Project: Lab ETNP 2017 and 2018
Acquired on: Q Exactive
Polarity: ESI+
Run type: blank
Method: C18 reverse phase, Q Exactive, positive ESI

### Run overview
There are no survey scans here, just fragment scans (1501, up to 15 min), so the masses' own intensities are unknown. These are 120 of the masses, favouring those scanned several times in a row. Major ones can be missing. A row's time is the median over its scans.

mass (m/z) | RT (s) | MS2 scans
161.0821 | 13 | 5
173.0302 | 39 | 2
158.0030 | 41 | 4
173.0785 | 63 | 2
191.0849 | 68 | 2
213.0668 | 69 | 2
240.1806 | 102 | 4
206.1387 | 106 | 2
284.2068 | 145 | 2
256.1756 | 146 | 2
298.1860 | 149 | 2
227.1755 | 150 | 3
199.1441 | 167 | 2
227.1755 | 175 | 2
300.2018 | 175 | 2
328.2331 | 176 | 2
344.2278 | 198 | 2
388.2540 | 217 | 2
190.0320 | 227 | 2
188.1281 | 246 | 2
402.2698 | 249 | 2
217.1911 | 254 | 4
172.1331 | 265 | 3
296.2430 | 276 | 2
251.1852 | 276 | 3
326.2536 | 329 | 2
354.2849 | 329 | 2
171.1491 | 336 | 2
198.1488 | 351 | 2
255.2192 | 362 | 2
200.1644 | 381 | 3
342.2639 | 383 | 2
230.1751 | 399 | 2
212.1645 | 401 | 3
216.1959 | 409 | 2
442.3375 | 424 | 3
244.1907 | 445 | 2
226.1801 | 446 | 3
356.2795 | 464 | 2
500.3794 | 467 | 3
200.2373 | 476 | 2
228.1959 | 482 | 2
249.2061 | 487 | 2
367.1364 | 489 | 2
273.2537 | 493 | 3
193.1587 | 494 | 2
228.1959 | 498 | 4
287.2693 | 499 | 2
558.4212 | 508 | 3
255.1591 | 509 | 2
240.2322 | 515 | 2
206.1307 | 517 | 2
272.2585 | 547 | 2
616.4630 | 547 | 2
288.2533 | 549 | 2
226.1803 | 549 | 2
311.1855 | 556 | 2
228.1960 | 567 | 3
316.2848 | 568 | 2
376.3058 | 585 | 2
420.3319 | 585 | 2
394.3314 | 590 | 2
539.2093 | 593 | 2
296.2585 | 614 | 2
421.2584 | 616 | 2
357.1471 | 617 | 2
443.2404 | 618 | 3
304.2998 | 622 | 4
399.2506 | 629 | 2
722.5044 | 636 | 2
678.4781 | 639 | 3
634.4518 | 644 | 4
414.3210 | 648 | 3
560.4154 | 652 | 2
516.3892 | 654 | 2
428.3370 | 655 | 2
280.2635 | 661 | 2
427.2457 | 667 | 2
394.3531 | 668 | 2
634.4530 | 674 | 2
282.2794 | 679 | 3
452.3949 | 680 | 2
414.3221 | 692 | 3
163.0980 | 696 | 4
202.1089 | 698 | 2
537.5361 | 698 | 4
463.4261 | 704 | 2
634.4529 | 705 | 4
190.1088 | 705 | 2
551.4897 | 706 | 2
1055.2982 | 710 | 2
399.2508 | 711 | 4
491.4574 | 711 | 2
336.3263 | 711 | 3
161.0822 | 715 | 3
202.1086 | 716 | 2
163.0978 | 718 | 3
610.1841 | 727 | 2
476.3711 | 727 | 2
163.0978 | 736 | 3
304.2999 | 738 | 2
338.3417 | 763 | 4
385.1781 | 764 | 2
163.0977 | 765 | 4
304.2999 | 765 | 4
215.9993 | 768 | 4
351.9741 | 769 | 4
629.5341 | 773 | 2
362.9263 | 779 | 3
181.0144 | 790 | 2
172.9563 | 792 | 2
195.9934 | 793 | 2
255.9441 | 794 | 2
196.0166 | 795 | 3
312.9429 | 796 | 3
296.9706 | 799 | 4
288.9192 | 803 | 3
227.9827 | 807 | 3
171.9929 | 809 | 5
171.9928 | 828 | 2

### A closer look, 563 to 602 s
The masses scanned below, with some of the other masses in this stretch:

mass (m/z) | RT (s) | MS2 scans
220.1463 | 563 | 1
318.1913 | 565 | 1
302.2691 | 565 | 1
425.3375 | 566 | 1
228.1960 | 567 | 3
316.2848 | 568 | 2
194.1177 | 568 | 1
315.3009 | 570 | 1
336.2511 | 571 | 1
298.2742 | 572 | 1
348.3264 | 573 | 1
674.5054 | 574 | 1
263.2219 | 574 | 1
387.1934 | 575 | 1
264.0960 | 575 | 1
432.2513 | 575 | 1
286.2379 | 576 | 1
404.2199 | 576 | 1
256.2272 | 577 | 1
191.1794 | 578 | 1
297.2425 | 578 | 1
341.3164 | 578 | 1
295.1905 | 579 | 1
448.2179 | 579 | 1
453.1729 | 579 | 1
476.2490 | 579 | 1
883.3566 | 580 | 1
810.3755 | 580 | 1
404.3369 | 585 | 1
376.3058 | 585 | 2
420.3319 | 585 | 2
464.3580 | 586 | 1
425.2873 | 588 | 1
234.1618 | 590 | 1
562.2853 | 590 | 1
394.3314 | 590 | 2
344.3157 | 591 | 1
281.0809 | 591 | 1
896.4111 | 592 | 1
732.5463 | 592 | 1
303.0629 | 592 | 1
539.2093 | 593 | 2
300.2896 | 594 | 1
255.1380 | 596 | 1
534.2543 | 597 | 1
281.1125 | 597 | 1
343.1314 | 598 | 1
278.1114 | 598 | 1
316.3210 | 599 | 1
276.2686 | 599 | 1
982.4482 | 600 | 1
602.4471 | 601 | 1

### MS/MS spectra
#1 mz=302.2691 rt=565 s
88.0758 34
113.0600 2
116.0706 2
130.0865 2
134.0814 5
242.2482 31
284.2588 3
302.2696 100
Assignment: The ion is C17H36NO3+. (p = 1.00). Class: Carboxylic acids and derivatives.
Peak formulas, by exact mass:
88.0758: C4H10NO+
113.0600: C6H9O2+
116.0706: C5H10NO2+
130.0865: C6H12NO2+
134.0814: C5H12NO3+
242.2482: C15H32NO+ loss of C2H4O2
284.2588: C17H34NO2+ loss of H2O
302.2696: C17H36NO3+ precursor

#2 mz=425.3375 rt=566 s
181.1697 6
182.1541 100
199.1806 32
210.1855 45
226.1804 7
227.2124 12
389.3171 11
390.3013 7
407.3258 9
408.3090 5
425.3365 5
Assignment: The ion is C24H45N2O4+. (p = 0.96).
Peak formulas, by exact mass:
181.1697: C11H21N2+
182.1541: C11H20NO+
199.1806: C11H23N2O+
210.1855: C13H24NO+
226.1804: C13H24NO2+
227.2124: C13H27N2O+
389.3171: C24H41N2O2+ loss of 2 H2O
390.3013: C24H40NO3+ loss of H2O + NH3
407.3258: C24H43N2O3+ loss of H2O
425.3365: C24H45N2O4+ precursor

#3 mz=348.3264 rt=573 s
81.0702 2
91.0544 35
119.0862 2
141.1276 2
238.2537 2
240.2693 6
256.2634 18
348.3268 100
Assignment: The ion is C23H42NO+. (p = 1.00). Class: Benzene and substituted derivatives.
Peak formulas, by exact mass:
81.0702: C6H9+
91.0544: C7H7+
119.0862: C9H11+
141.1276: C9H17O+
238.2537: C16H32N+
240.2693: C16H34N+
256.2634: C16H34NO+ loss of C7H8
348.3268: C23H42NO+ precursor

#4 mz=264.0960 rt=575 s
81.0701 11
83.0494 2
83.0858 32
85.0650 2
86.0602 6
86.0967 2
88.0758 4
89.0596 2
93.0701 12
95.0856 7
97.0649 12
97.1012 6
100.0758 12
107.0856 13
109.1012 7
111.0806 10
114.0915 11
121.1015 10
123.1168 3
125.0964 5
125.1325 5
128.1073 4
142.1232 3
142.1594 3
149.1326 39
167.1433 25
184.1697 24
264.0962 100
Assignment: By mass alone: 128.1073 C7H14NO+, 114.0915 C6H12NO+, 111.0806 C7H11O+, 109.1012 C8H13+, 107.0856 C8H11+, 100.0758 C5H10NO+, 97.0649 C6H9O+, 95.0856 C7H11+, 89.0596 C4H9O2+, 88.0758 C4H10NO+, 86.0602 C4H8NO+, 85.0650 C5H9O+, 83.0858 C6H11+, 83.0494 C5H7O+, 81.0701 C6H9+. No confident formula. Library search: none.

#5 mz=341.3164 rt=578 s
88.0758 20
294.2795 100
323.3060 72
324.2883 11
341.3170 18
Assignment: C20H41N2O2+; most likely C20H40N2O2 as [M+H]+. No structure assigned. (p = 0.95).
Peak formulas, by exact mass:
88.0758: C4H10NO+
294.2795: C19H36NO+ loss of CH5NO
323.3060: C20H39N2O+ loss of H2O
341.3170: C20H41N2O2+ precursor

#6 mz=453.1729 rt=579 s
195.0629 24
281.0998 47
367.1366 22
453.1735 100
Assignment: [M+Na]+ of C20H30O10; best candidate, uncertain: CC1CC(=O)OC(C)CC(=O)OC(C)CC(=O)OC(C)CC(=O)OC(C)CC(=O)O1. (p = 0.51). Class: Carboxylic acids and derivatives.
Peak formulas, by exact mass:
195.0629: C8H12NaO4+
281.0998: C12H18NaO6+
367.1366: C16H24NaO8+ loss of C4H6O2
453.1735: C20H30NaO10+ precursor
Possible structures for C20H30O10 [M+Na]+ (probability):
0.51 CC1CC(=O)OC(C)CC(=O)OC(C)CC(=O)OC(C)CC(=O)OC(C)CC(=O)O1
0.04 CCC1OC(=O)C(CC)OC(=O)C(CC)OC(=O)C(CC)OC(=O)C(CC)OC1=O
0.45 none of these

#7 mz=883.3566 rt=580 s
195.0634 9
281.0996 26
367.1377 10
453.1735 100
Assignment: Appears at about the same time as scan 6, and the two masses fit one molecule, C20H30O10, as [M+Na]+ there and [2M+Na]+ here. The ion is then C40H60NaO20+.
Peak formulas, by exact mass:
195.0634: C8H12NaO4+
281.0996: C12H18NaO6+
453.1735: C20H30NaO10+

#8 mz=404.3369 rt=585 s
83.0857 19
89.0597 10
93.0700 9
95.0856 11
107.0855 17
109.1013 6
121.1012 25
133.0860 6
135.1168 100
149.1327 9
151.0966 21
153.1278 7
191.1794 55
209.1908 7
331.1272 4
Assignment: Level 4: C22H42O5 | [M+NH4]+.
Peak formulas, by exact mass:
83.0857: C6H11+
93.0700: C7H9+
95.0856: C7H11+
107.0855: C8H11+
109.1013: C8H13+
121.1012: C9H13+
135.1168: C10H15+
149.1327: C11H17+
151.0966: C6H15O4+
153.1278: C10H17O+
191.1794: C14H23+
209.1908: C14H25O+

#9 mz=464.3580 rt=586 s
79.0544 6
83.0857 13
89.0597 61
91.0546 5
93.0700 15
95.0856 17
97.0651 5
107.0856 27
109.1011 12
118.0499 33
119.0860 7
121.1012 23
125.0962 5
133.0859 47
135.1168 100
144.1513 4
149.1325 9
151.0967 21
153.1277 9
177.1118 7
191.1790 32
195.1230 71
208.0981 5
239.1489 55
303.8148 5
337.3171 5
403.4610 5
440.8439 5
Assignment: Best ion formula, uncertain: C24H50NO7+. This scan alone may not settle the call. (p = 0.70).
Peak formulas, by exact mass:
79.0544: C6H7+
83.0857: C6H11+
91.0546: C7H7+
93.0700: C7H9+
95.0856: C7H11+
97.0651: C6H9O+
107.0856: C8H11+
109.1011: C8H13+
118.0499: C4H8NO3+
119.0860: C9H11+
121.1012: C9H13+
125.0962: C8H13O+
135.1168: C10H15+
149.1325: C11H17+
151.0967: C6H15O4+
153.1277: C10H17O+
191.1790: C14H23+
195.1230: C8H19O5+
239.1489: C10H23O6+

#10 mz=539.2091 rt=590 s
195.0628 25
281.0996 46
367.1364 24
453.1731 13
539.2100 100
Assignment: The ion is C24H36NaO12+. (p = 1.00).
Peak formulas, by exact mass:
195.0628: C8H12NaO4+
281.0996: C12H18NaO6+
367.1364: C16H24NaO8+
453.1731: C20H30NaO10+ loss of C4H6O2
539.2100: C24H36NaO12+ precursor

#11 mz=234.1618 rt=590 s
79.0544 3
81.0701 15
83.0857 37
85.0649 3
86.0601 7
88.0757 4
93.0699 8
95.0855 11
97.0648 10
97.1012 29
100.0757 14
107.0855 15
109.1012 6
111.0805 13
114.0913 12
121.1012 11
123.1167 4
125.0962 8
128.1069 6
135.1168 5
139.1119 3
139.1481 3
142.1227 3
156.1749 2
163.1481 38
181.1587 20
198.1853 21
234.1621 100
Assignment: Best ion formula, uncertain: C12H25ClNO+. (p = 0.79).
Peak formulas, by exact mass:
79.0544: C6H7+
81.0701: C6H9+
83.0857: C6H11+
85.0649: C5H9O+
86.0601: C4H8NO+
88.0757: C4H10NO+
93.0699: C7H9+
95.0855: C7H11+
97.0648: C6H9O+
97.1012: C7H13+
100.0757: C5H10NO+
107.0855: C8H11+
109.1012: C8H13+
111.0805: C7H11O+
114.0913: C6H12NO+
121.1012: C9H13+
123.1167: C9H15+
125.0962: C8H13O+
128.1069: C7H14NO+
139.1481: C10H19+ loss of C2H6ClNO
142.1227: C8H16NO+ loss of C4H9Cl
156.1749: C10H22N+ loss of C2H3ClO
198.1853: C12H24NO+ loss of HCl
234.1621: C12H25ClNO+ precursor

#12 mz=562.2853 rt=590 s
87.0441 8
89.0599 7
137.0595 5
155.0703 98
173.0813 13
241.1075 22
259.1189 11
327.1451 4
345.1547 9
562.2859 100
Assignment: By mass alone: 155.0703 C8H11O3+, 89.0599 C4H9O2+, 87.0441 C4H7O2+. No confident formula. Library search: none.

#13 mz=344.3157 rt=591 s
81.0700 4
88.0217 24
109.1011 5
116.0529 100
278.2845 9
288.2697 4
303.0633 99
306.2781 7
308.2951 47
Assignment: C20H42NO3+; most likely C20H41NO3 as [M+H]+. No structure assigned. Some main peaks are unassigned, so the spectrum may be mixed.

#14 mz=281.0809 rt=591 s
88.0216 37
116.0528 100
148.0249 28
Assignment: Likely S-(diethylcarbamothioylsulfanyl) N,N-diethylcarbamothioate, CCN(CC)C(=O)SSC(=S)N(CC)CC (C10H20N2OS3, [M+H]+). (p = 0.73).
Peak formulas, by exact mass:
88.0216: C3H6NS+
116.0528: C5H10NS+ (piece *C(=S)N(CC)CC)
148.0249: C5H10NS2+ (piece *SC(=S)N(CC)CC)
Possible structures for C10H20N2OS3 [M+H]+ (probability):
0.73 S-(diethylcarbamothioylsulfanyl) N,N-diethylcarbamothioate, CCN(CC)C(=O)SSC(=S)N(CC)CC
0.27 none of these

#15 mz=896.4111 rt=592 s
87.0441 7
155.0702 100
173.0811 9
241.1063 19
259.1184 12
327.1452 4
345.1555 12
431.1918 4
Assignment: Likely CC(O)CC(=O)OC(C)CC(=O)OC(C)CC(=O)OC(C)CC(=O)OC(C)CC(=O)OC(C)CC(=O)OC(C)CC(=O)OC(C)CC(=O)OC(C)CC(=O)OC(C)CC(=O)O (C40H62O21, [M+NH4]+). (p = 0.71). Class: Carboxylic acids and derivatives.
Peak formulas, by exact mass:
87.0441: C4H7O2+
155.0702: C8H11O3+
173.0811: C8H13O4+
241.1063: C12H17O5+
259.1184: C12H19O6+
327.1452: C16H23O7+
345.1555: C16H25O8+
431.1918: C20H31O10+
Possible structures for C40H62O21 [M+NH4]+ (probability):
0.71 CC(O)CC(=O)OC(C)CC(=O)OC(C)CC(=O)OC(C)CC(=O)OC(C)CC(=O)OC(C)CC(=O)OC(C)CC(=O)OC(C)CC(=O)OC(C)CC(=O)OC(C)CC(=O)O
0.29 none of these

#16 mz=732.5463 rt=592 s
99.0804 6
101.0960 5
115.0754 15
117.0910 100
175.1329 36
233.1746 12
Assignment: Likely PPG (12), CC(O)COC(C)COC(C)COC(C)COC(C)COC(C)COC(C)COC(C)COC(C)COC(C)COC(C)COC(C)CO (C36H74O13, [M+NH4]+). (p = 0.89).
Peak formulas, by exact mass:
99.0804: C6H11O+
101.0960: C6H13O+
115.0754: C6H11O2+
117.0910: C6H13O2+
175.1329: C9H19O3+
233.1746: C12H25O4+
Possible structures for C36H74O13 [M+NH4]+ (probability):
0.89 PPG (12), CC(O)COC(C)COC(C)COC(C)COC(C)COC(C)COC(C)COC(C)COC(C)COC(C)COC(C)COC(C)CO
0.11 none of these

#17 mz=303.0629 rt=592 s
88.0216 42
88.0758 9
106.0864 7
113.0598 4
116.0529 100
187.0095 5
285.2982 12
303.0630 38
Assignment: Comes out with scan 14, and the two masses fit one molecule, C10H20N2OS3, as [M+H]+ there and [M+Na]+ here. [M+Na]+ of C10H20N2OS3; best candidate, uncertain: S-(diethylcarbamothioylsulfanyl) N,N-diethylcarbamothioate, CCN(CC)C(=O)SSC(=S)N(CC)CC. This ion alone may not settle the call. (p = 0.68).
Peak formulas, by exact mass:
88.0216: C3H6NS+
88.0758: C4H10NO+
116.0529: C5H10NS+
303.0630: C10H20N2NaOS3+ precursor

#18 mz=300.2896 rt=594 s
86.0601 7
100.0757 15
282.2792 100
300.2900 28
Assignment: Tentatively the lipid SPB 18:1;O2 (C18H37NO2, [M+H]+). (p = 0.59).
Peak formulas, by exact mass:
86.0601: C4H8NO+
100.0757: C5H10NO+
282.2792: C18H36NO+ loss of H2O
300.2900: C18H38NO2+ precursor

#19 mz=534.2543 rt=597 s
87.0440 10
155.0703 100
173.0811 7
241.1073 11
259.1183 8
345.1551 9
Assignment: [M+NH4]+ of C24H36O12; best candidate, uncertain: CC1CC(=O)OC(C)CC(=O)OC(C)CC(=O)OC(C)CC(=O)OC(C)CC(=O)OC(C)CC(=O)O1. (p = 0.61).
Peak formulas, by exact mass:
87.0440: C4H7O2+
155.0703: C8H11O3+
173.0811: C8H13O4+
241.1073: C12H17O5+
259.1183: C12H19O6+
345.1551: C16H25O8+
Possible structures for C24H36O12 [M+NH4]+ (probability):
0.61 CC1CC(=O)OC(C)CC(=O)OC(C)CC(=O)OC(C)CC(=O)OC(C)CC(=O)OC(C)CC(=O)O1
0.09 CCC1OC(=O)C(CC)OC(=O)C(CC)OC(=O)C(CC)OC(=O)C(CC)OC(=O)C(CC)OC1=O
0.30 none of these

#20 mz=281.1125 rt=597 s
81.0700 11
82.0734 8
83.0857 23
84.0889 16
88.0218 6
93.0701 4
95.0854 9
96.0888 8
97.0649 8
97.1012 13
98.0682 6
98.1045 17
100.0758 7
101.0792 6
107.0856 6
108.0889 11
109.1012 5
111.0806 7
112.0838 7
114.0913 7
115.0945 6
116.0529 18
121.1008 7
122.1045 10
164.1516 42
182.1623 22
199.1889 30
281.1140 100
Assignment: By mass alone: 121.1008 C9H13+, 114.0913 C6H12NO+, 111.0806 C7H11O+, 109.1012 C8H13+, 107.0856 C8H11+, 100.0758 C5H10NO+, 97.1012 C7H13+, 97.0649 C6H9O+, 95.0854 C7H11+, 93.0701 C7H9+, 83.0857 C6H11+, 81.0700 C6H9+. No confident formula. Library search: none.

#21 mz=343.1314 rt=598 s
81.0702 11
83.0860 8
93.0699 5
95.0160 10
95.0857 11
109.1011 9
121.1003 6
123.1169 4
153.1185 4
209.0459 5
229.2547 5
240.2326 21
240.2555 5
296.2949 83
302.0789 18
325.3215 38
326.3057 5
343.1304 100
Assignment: By mass alone: 123.1169 C9H15+, 109.1011 C8H13+, 95.0857 C7H11+, 93.0699 C7H9+, 83.0860 C6H11+, 81.0702 C6H9+. No confident formula. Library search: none.

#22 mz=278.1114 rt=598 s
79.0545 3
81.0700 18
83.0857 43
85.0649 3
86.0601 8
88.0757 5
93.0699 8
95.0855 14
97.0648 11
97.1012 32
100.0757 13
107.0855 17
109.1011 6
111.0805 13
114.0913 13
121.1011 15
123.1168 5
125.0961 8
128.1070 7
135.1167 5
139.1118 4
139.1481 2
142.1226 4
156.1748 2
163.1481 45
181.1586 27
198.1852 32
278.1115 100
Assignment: C12H25BrNO+; most likely C12H24BrNO as [M+H]+. No structure assigned. (p = 0.70).
Peak formulas, by exact mass:
79.0545: C6H7+
81.0700: C6H9+
83.0857: C6H11+
85.0649: C5H9O+
86.0601: C4H8NO+
88.0757: C4H10NO+
93.0699: C7H9+
95.0855: C7H11+
97.0648: C6H9O+
97.1012: C7H13+
100.0757: C5H10NO+
107.0855: C8H11+
109.1011: C8H13+
111.0805: C7H11O+
114.0913: C6H12NO+
121.1011: C9H13+
123.1168: C9H15+
125.0961: C8H13O+
128.1070: C7H14NO+
135.1167: C10H15+
139.1118: C9H15O+
139.1481: C10H19+
142.1226: C8H16NO+
156.1748: C10H22N+
198.1852: C12H24NO+ loss of HBr
278.1115: C12H25BrNO+ precursor
Possible structures for C12H24BrNO [M+H]+ (probability):
0.37 12-bromododecanamide, NC(=O)CCCCCCCCCCCBr
0.63 none of these

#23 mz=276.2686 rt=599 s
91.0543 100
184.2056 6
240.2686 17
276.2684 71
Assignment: The ion is C19H34N+. (p = 1.00).
Peak formulas, by exact mass:
91.0543: C7H7+
184.2056: C12H26N+ loss of C7H8
276.2684: C19H34N+ precursor

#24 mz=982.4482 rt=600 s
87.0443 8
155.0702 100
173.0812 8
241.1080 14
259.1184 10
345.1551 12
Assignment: C44H72NO23+; most likely C44H68O23 as [M+NH4]+. No structure assigned. (p = 0.86).
Peak formulas, by exact mass:
87.0443: C4H7O2+
155.0702: C8H11O3+
173.0812: C8H13O4+
241.1080: C12H17O5+
259.1184: C12H19O6+
345.1551: C16H25O8+
Possible structures for C44H68O23 [M+NH4]+ (probability):
0.20 CC(O)CC(=O)OC(C)CC(=O)OC(C)CC(=O)OC(C)CC(=O)OC(C)CC(=O)OC(C)CC(=O)OC(C)CC(=O)OC(C)CC(=O)OC(C)CC(=O)OC(C)CC(=O)OC(C)CC(=O)O (in silico)
0.80 none of these

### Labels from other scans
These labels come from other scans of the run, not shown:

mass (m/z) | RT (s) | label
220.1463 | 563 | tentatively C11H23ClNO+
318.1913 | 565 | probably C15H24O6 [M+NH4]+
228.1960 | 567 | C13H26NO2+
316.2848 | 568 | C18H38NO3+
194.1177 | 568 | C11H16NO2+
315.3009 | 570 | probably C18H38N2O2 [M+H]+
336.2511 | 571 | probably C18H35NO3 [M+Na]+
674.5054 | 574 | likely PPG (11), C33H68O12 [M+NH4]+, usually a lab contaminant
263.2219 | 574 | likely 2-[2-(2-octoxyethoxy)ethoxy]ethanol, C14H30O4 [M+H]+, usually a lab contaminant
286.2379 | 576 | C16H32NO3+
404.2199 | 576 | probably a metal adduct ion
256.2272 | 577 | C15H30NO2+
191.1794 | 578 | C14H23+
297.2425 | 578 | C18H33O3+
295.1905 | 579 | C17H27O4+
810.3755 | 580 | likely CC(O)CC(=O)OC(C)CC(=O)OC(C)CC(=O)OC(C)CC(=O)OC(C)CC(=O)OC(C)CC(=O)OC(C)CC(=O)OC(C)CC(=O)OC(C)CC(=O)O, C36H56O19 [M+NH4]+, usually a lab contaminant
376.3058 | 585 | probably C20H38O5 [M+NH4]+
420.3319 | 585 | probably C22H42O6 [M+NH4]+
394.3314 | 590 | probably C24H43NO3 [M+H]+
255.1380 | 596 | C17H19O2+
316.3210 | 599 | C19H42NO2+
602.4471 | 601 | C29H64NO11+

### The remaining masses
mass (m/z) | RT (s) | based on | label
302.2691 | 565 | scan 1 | C17H36NO3+
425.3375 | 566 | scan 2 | C24H45N2O4+
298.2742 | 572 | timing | probably [M+H-NH3]+ of the molecule that gives 315.3009 (C18H38N2O2)
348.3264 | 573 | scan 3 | C23H42NO+
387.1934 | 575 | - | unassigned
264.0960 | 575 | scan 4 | unassigned
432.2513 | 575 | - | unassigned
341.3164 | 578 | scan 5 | probably C20H40N2O2 [M+H]+
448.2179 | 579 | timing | probably [M+NH4]+ of the molecule that gives 453.1729 (C20H30O10), usually a lab contaminant
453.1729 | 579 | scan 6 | tentatively CC1CC(=O)OC(C)CC(=O)OC(C)CC(=O)OC(C)CC(=O)OC(C)CC(=O)O1, C20H30O10 [M+Na]+, usually a lab contaminant
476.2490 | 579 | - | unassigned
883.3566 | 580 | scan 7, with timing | probably [2M+Na]+ of the molecule that gives 453.1729 (C20H30O10), usually a lab contaminant
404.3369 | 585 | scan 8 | probably C22H42O5 [M+NH4]+
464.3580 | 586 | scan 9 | tentatively C24H50NO7+
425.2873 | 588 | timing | probably [M+Na]+ of the molecule that gives 420.3319 (C22H42O6)
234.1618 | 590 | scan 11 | tentatively C12H25ClNO+
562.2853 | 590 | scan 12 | unassigned
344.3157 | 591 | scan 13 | probably C20H41NO3 [M+H]+ (the spectrum may be mixed)
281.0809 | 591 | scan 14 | likely S-(diethylcarbamothioylsulfanyl) N,N-diethylcarbamothioate, C10H20N2OS3 [M+H]+, usually a lab contaminant
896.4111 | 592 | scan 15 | likely CC(O)CC(=O)OC(C)CC(=O)OC(C)CC(=O)OC(C)CC(=O)OC(C)CC(=O)OC(C)CC(=O)OC(C)CC(=O)OC(C)CC(=O)OC(C)CC(=O)OC(C)CC(=O)O, C40H62O21 [M+NH4]+
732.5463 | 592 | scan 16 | likely PPG (12), C36H74O13 [M+NH4]+, usually a lab contaminant
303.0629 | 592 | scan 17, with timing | probably [M+Na]+ of the molecule that gives 281.0809 (C10H20N2OS3), usually a lab contaminant
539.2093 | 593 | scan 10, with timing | probably [M+Na]+ of the molecule that gives 534.2543 (C24H36O12), usually a lab contaminant
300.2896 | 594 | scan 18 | tentatively SPB 18:1;O2, C18H37NO2 [M+H]+
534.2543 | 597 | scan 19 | tentatively CC1CC(=O)OC(C)CC(=O)OC(C)CC(=O)OC(C)CC(=O)OC(C)CC(=O)OC(C)CC(=O)O1, C24H36O12 [M+NH4]+, usually a lab contaminant
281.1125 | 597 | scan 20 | unassigned
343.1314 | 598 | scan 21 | unassigned
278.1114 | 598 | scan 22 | probably C12H24BrNO [M+H]+
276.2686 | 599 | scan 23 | C19H34N+
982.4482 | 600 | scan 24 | probably C44H68O23 [M+NH4]+

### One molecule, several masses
- At 570 s, 2 masses probably come from one molecule, C18H38N2O2: 315.3009 [M+H]+ and 298.2742 [M+H-NH3]+.
- At 579 s, 3 masses probably come from one molecule, tentatively CC1CC(=O)OC(C)CC(=O)OC(C)CC(=O)OC(C)CC(=O)OC(C)CC(=O)O1 (C20H30O10), usually a lab contaminant: 453.1729 [M+Na]+, 448.2179 [M+NH4]+ and 883.3566 [2M+Na]+.
- At 585 s, 2 masses probably come from one molecule, C22H42O6: 420.3319 [M+NH4]+ and 425.2873 [M+Na]+.
- At 591 s, 2 masses probably come from one molecule, likely S-(diethylcarbamothioylsulfanyl) N,N-diethylcarbamothioate (C10H20N2OS3), usually a lab contaminant: 281.0809 [M+H]+ and 303.0629 [M+Na]+.
- At 597 s, 2 masses probably come from one molecule, tentatively CC1CC(=O)OC(C)CC(=O)OC(C)CC(=O)OC(C)CC(=O)OC(C)CC(=O)OC(C)CC(=O)O1 (C24H36O12), usually a lab contaminant: 534.2543 [M+NH4]+ and 539.2093 [M+Na]+.